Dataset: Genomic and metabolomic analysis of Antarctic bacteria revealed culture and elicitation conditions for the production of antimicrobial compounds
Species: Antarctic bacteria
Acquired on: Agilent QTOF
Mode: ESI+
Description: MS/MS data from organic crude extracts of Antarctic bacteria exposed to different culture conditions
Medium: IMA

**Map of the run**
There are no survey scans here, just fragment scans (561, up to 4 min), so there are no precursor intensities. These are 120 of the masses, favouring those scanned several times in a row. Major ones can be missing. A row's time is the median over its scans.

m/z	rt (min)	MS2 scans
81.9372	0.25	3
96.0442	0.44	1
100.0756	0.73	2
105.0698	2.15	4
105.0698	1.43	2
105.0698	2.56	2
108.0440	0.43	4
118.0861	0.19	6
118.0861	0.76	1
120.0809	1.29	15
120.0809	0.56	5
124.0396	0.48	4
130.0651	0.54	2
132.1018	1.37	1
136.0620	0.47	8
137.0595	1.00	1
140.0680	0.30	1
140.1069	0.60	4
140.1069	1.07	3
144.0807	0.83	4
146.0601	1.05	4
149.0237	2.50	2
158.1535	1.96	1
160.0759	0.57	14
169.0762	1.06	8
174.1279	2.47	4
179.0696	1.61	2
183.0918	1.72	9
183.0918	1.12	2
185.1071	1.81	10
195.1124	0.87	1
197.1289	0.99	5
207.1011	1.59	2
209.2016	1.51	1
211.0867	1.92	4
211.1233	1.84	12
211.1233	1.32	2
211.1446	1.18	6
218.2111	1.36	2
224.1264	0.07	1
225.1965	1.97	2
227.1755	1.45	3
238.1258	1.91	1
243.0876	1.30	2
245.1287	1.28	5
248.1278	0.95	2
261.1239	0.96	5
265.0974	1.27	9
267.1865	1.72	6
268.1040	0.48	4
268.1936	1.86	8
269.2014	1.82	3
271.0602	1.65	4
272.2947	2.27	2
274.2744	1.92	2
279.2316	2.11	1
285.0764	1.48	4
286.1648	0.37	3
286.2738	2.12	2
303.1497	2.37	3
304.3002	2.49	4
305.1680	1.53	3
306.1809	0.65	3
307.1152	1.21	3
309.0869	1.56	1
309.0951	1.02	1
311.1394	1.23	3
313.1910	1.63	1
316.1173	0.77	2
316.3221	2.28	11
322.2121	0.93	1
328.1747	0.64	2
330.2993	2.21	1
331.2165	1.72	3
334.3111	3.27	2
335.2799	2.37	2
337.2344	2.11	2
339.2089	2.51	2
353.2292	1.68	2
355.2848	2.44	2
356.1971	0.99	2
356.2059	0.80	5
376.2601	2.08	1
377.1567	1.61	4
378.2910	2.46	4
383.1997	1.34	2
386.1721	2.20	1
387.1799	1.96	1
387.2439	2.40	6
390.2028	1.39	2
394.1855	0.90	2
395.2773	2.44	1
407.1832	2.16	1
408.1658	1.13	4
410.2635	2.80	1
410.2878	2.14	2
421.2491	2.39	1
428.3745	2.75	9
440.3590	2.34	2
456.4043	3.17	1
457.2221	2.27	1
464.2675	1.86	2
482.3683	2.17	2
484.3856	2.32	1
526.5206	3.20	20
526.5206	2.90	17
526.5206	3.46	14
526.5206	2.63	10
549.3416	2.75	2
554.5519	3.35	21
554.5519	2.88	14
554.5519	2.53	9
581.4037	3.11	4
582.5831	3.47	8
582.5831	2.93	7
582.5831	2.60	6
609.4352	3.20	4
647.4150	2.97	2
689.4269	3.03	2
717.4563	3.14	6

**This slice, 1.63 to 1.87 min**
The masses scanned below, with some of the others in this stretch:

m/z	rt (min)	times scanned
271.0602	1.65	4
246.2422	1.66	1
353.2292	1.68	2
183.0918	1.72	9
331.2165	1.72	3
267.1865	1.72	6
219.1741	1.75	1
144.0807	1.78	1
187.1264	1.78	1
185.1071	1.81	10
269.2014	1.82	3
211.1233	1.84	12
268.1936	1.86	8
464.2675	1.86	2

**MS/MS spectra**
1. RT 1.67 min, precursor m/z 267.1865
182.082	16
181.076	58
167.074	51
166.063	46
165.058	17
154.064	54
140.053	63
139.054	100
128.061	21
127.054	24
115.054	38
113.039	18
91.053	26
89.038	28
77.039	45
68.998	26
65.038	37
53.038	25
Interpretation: Reads as calcium adduct ion (CaC14H29NO+).

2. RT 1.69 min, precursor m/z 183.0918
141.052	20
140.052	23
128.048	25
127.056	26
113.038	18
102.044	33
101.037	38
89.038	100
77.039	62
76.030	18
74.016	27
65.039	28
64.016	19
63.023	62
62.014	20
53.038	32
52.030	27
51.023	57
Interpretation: Likely formula C12H10N2 ([M+H]+, ion C12H11N2+).
Possible structures for C12H10N2 [M+H]+ (probability):
5,10-dihydrophenazine, c1ccc2c(c1)Nc1ccccc1N2: 0.07
9H-carbazol-3-amine, Nc1ccc2[nH]c3ccccc3c2c1: 0.05
none of these: 0.88
Fragment ions:
51.023 C4H3+
53.038 C4H5+
63.023 C5H3+
65.039 C5H5+
77.039 C6H5+
89.038 C7H5+ (loss of C5H6N2)
101.037 C8H5+ (loss of C4H6N2)
113.038 C9H5+ (loss of C3H6N2)
128.048 C9H6N+ (loss of C3H5N)

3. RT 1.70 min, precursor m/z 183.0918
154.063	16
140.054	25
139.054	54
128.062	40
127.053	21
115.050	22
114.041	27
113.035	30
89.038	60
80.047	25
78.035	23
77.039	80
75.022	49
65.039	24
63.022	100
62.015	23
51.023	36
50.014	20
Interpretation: Likely formula C12H10N2 ([M+H]+, ion C12H11N2+).
Possible structures for C12H10N2 [M+H]+ (probability):
5,10-dihydrophenazine, c1ccc2c(c1)Nc1ccccc1N2: 0.07
9H-carbazol-3-amine, Nc1ccc2[nH]c3ccccc3c2c1: 0.05
none of these: 0.88
Fragment ions:
51.023 C4H3+
63.022 C5H3+
65.039 C5H5+
77.039 C6H5+
78.035 C5H4N+
89.038 C7H5+ (loss of C5H6N2)
127.053 C10H7+ (loss of C2H4N2)
139.054 C11H7+ (loss of CH4N2)

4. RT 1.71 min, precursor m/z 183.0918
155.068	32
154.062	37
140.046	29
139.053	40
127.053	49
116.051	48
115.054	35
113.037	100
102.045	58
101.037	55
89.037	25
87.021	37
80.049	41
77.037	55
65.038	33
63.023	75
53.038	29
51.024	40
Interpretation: Likely formula C12H10N2 ([M+H]+, ion C12H11N2+).
Fragment ions:
51.024 C4H3+
53.038 C4H5+
63.023 C5H3+
65.038 C5H5+
80.049 C5H6N+
89.037 C7H5+ (loss of C5H6N2)
101.037 C8H5+ (loss of C4H6N2)
113.037 C9H5+ (loss of C3H6N2)
115.054 C9H7+ (loss of C3H4N2)
116.051 C8H6N+ (loss of C4H5N)
127.053 C10H7+ (loss of C2H4N2)
139.053 C11H7+ (loss of CH4N2)

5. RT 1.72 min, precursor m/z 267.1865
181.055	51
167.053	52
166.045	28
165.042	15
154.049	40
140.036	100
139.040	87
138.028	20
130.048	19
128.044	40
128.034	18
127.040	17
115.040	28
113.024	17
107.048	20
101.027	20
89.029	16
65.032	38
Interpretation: Ion formula probably C18H23N2+. This scan alone may not settle the call. Much of the strong signal is not assigned to this ion.

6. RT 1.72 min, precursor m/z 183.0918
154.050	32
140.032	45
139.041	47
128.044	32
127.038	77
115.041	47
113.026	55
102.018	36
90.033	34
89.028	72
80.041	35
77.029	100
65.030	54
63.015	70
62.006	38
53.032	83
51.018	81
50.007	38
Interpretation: Composition C12H11N2+; not identified further. This scan alone may not settle the call. Much of the strong signal is not assigned to this ion.

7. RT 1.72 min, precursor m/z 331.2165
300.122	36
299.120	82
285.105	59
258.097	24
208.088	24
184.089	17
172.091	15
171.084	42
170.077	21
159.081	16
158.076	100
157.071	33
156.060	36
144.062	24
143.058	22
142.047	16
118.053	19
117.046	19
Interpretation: Ion formula probably C23H27N2+. This scan alone may not settle the call. Much of the strong signal is not assigned to this ion.

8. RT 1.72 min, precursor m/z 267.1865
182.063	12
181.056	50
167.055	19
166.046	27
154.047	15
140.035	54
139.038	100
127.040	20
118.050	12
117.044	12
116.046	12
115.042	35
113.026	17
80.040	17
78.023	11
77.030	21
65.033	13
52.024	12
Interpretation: Ion formula probably C18H23N2+. This scan alone may not settle the call. Much of the strong signal is not assigned to this ion.

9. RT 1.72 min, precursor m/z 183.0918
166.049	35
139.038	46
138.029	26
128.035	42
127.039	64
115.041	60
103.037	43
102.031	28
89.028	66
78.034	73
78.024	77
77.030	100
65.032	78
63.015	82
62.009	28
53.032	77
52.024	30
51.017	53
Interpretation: Composition C12H11N2+; not identified further. This scan alone may not settle the call. Much of the strong signal is not assigned to this ion.

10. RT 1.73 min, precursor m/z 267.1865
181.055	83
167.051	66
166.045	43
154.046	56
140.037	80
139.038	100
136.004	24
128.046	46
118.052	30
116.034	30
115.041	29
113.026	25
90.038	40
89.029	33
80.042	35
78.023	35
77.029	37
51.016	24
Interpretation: Ion formula probably C18H23N2+. This scan alone may not settle the call. Much of the strong signal is not assigned to this ion.

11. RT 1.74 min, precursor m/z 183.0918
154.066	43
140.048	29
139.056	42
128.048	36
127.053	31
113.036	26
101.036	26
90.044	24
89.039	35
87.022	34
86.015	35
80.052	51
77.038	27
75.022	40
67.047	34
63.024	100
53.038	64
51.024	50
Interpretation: Likely formula C12H10N2 ([M+H]+, ion C12H11N2+).
Possible structures for C12H10N2 [M+H]+ (probability):
5,10-dihydrophenazine, c1ccc2c(c1)Nc1ccccc1N2: 0.07
9H-carbazol-3-amine, Nc1ccc2[nH]c3ccccc3c2c1: 0.05
none of these: 0.88
Fragment ions:
51.024 C4H3+
53.038 C4H5+
63.024 C5H3+
77.038 C6H5+
89.039 C7H5+ (loss of C5H6N2)
127.053 C10H7+ (loss of C2H4N2)
128.048 C9H6N+ (loss of C3H5N)
140.048 C10H6N+ (loss of C2H5N)

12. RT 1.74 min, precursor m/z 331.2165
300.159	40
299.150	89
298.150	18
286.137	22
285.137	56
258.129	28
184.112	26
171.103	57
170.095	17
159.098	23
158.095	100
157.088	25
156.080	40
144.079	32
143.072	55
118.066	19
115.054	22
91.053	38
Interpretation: [M]+ of C23H27N2; best candidate, uncertain: CN1C(=CC2=[N+](C)c3ccccc3C2(C)C)C(C)(C)c2ccccc21.
Possible structures for C23H27N2 [M]+ (probability):
CN1C(=CC2=[N+](C)c3ccccc3C2(C)C)C(C)(C)c2ccccc21: 0.59
none of these: 0.41
Fragment ions:
91.053 C7H7+
115.054 C9H7+
118.066 C8H8N+
144.079 C10H10N+
156.080 C11H10N+
158.095 C11H12N+
170.095 C12H12N+
184.112 C13H14N+
258.129 C19H16N+ (loss of C4H11N)

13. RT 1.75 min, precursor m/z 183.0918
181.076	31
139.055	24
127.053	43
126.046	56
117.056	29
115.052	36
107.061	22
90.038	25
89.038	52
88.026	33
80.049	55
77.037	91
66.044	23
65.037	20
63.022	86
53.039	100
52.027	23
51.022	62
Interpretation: Likely formula C12H10N2 ([M+H]+, ion C12H11N2+).
Possible structures for C12H10N2 [M+H]+ (probability):
5,10-dihydrophenazine, c1ccc2c(c1)Nc1ccccc1N2: 0.25
4-N-phenylcyclohexa-2,5-diene-1,4-diimine, N=C1C=CC(=Nc2ccccc2)C=C1: 0.04
9H-carbazol-3-amine, Nc1ccc2[nH]c3ccccc3c2c1: 0.04
none of these: 0.67
Fragment ions:
51.022 C4H3+
53.039 C4H5+
63.022 C5H3+
65.037 C5H5+
77.037 C6H5+
80.049 C5H6N+
89.038 C7H5+ (loss of C5H6N2)
107.061 C6H7N2+ (loss of C6H4)
115.052 C9H7+ (loss of C3H4N2)
127.053 C10H7+ (loss of C2H4N2)
139.055 C11H7+ (loss of CH4N2)

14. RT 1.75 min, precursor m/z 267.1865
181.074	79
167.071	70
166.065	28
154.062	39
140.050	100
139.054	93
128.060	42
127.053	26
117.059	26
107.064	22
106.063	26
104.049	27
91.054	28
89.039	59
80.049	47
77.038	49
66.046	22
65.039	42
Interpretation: Reads as calcium adduct ion (CaC14H29NO+).

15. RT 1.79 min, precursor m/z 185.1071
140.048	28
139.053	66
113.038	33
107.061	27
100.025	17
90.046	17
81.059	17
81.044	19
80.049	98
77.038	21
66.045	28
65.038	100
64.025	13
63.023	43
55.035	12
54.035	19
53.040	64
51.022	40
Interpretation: Likely formula C12H12N2 ([M+H]+, ion C12H13N2+).
Fragment ions:
51.022 C4H3+
53.040 C4H5+
54.035 C3H4N+
63.023 C5H3+
65.038 C5H5+
77.038 C6H5+
80.049 C5H6N+
81.044 C4H5N2+
107.061 C6H7N2+ (loss of C6H6)
113.038 C9H5+ (loss of C3H8N2)
139.053 C11H7+ (loss of CH6N2)
140.048 C10H6N+ (loss of C2H7N)

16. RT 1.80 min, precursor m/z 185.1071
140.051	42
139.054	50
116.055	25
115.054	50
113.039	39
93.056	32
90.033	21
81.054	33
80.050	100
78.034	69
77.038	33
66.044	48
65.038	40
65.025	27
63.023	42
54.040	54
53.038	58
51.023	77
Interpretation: Likely formula C12H12N2 ([M+H]+, ion C12H13N2+).
Fragment ions:
51.023 C4H3+
53.038 C4H5+
63.023 C5H3+
65.038 C5H5+
77.038 C6H5+
78.034 C5H4N+
80.050 C5H6N+
90.033 C6H4N+ (loss of C6H9N)
113.039 C9H5+ (loss of C3H8N2)
115.054 C9H7+ (loss of C3H6N2)
139.054 C11H7+ (loss of CH6N2)

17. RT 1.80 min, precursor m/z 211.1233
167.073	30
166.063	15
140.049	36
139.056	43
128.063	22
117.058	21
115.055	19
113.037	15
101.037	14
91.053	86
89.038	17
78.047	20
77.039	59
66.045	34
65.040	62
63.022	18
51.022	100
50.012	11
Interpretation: Likely formula C14H14N2 ([M+H]+, ion C14H15N2+).
Possible structures for C14H14N2 [M+H]+ (probability):
N,N-diphenylaziridin-1-amine, c1ccc(N(c2ccccc2)N2CC2)cc1: 0.07
2-ethenyl-1,1-diphenylhydrazine, C=CNN(c1ccccc1)c1ccccc1: 0.05
none of these: 0.88
Fragment ions:
51.022 C4H3+
63.022 C5H3+
65.040 C5H5+
77.039 C6H5+
89.038 C7H5+
91.053 C7H7+
101.037 C8H5+
115.055 C9H7+ (loss of C5H8N2)
140.049 C10H6N+ (loss of C4H9N)
166.063 C12H8N+ (loss of C2H7N)

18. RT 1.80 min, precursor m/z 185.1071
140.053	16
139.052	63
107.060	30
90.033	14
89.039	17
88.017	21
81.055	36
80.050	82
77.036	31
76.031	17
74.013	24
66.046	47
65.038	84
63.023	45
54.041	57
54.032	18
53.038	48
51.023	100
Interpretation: Likely formula C12H12N2 ([M+H]+, ion C12H13N2+).
Fragment ions:
51.023 C4H3+
53.038 C4H5+
54.032 C3H4N+
63.023 C5H3+
65.038 C5H5+
80.050 C5H6N+
89.039 C7H5+ (loss of C5H8N2)
90.033 C6H4N+ (loss of C6H9N)
107.060 C6H7N2+ (loss of C6H6)
139.052 C11H7+ (loss of CH6N2)

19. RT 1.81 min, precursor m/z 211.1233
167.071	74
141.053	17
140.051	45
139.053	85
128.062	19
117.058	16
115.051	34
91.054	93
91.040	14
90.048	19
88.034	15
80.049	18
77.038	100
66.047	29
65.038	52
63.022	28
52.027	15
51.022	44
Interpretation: Likely formula C14H14N2 ([M+H]+, ion C14H15N2+).
Possible structures for C14H14N2 [M+H]+ (probability):
N,N-diphenylaziridin-1-amine, c1ccc(N(c2ccccc2)N2CC2)cc1: 0.07
2-ethenyl-1,1-diphenylhydrazine, C=CNN(c1ccccc1)c1ccccc1: 0.05
none of these: 0.88
Fragment ions:
51.022 C4H3+
63.022 C5H3+
65.038 C5H5+
77.038 C6H5+
80.049 C5H6N+
91.054 C7H7+
139.053 C11H7+ (loss of C3H8N2)

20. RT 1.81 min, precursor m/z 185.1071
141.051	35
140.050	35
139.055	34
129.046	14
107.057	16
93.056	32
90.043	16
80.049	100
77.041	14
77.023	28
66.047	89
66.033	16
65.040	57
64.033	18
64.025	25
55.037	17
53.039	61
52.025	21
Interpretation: Likely formula C12H12N2 ([M+H]+, ion C12H13N2+).
Fragment ions:
53.039 C4H5+
65.040 C5H5+
66.033 C4H4N+
80.049 C5H6N+
129.046 C8H5N2+ (loss of C4H8)
139.055 C11H7+ (loss of CH6N2)
140.050 C10H6N+ (loss of C2H7N)

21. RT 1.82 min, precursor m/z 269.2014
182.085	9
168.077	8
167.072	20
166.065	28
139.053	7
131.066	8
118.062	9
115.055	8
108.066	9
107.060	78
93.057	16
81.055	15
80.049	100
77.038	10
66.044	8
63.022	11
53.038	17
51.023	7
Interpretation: [M+H]+ of C18H24N2, probably 6PPD, CC(C)CC(C)Nc1ccc(Nc2ccccc2)cc1. Class: Organonitrogen compounds.
Possible structures for C18H24N2 [M+H]+ (probability):
6PPD, CC(C)CC(C)Nc1ccc(Nc2ccccc2)cc1: 0.88
4-N-hexan-2-yl-1-N-phenylbenzene-1,4-diamine, CCCCC(C)Nc1ccc(Nc2ccccc2)cc1: 0.04
none of these: 0.08
Fragment ions:
51.023 C4H3+
53.038 C4H5+
63.022 C5H3+
77.038 C6H5+ phenyl
80.049 C5H6N+
107.060 C6H7N2+
115.055 C9H7+
139.053 C11H7+

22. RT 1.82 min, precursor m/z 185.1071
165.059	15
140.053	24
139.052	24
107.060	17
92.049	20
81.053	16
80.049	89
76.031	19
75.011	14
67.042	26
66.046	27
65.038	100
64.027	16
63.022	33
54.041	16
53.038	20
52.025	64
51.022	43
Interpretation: Likely formula C12H12N2 ([M+H]+, ion C12H13N2+).
Fragment ions:
51.022 C4H3+
53.038 C4H5+
63.022 C5H3+
65.038 C5H5+
80.049 C5H6N+
92.049 C6H6N+ (loss of C6H7N)
107.060 C6H7N2+ (loss of C6H6)

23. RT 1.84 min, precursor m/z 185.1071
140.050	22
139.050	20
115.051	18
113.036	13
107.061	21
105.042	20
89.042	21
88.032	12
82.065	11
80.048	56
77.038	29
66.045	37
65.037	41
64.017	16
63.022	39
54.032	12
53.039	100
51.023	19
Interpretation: Likely formula C12H12N2 ([M+H]+, ion C12H13N2+).
Fragment ions:
51.023 C4H3+
53.039 C4H5+
63.022 C5H3+
64.017 C4H2N+
65.037 C5H5+
77.038 C6H5+
80.048 C5H6N+
82.065 C5H8N+
107.061 C6H7N2+ (loss of C6H6)
140.050 C10H6N+ (loss of C2H7N)

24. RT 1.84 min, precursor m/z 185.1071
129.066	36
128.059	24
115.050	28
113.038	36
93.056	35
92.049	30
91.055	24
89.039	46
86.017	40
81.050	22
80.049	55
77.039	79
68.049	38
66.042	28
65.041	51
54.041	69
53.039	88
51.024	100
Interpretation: Likely formula C12H12N2 ([M+H]+, ion C12H13N2+).
Possible structures for C12H12N2 [M+H]+ (probability):
N-Phenyl-1,4-benzenediamine, Nc1ccc(Nc2ccccc2)cc1: 0.08
2-N-phenylbenzene-1,2-diamine, Nc1ccccc1Nc1ccccc1: 0.05
none of these: 0.87
Fragment ions:
51.024 C4H3+
53.039 C4H5+
68.049 C4H6N+
77.039 C6H5+
80.049 C5H6N+
89.039 C7H5+ (loss of C5H8N2)
91.055 C7H7+ (loss of C5H6N2)
92.049 C6H6N+ (loss of C6H7N)
113.038 C9H5+ (loss of C3H8N2)

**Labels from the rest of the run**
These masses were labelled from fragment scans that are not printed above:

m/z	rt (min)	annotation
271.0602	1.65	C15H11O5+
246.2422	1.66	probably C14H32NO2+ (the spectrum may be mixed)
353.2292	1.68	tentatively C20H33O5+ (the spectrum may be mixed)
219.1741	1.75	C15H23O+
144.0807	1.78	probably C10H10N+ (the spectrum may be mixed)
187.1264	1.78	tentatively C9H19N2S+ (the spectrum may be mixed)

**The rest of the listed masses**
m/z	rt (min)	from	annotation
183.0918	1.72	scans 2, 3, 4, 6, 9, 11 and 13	probably C12H10N2 [M+H]+
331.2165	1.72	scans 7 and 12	tentatively CN1C(=CC2=[N+](C)c3ccccc3C2(C)C)C(C)(C)c2ccccc21, C23H27N2 [M]+, usually a lab contaminant
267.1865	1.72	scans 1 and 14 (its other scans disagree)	probably a calcium adduct ion
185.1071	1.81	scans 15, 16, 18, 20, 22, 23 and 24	probably C12H12N2 [M+H]+
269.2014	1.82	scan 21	likely 6PPD, C18H24N2 [M+H]+, usually a lab contaminant
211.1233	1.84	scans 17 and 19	probably C14H14N2 [M+H]+
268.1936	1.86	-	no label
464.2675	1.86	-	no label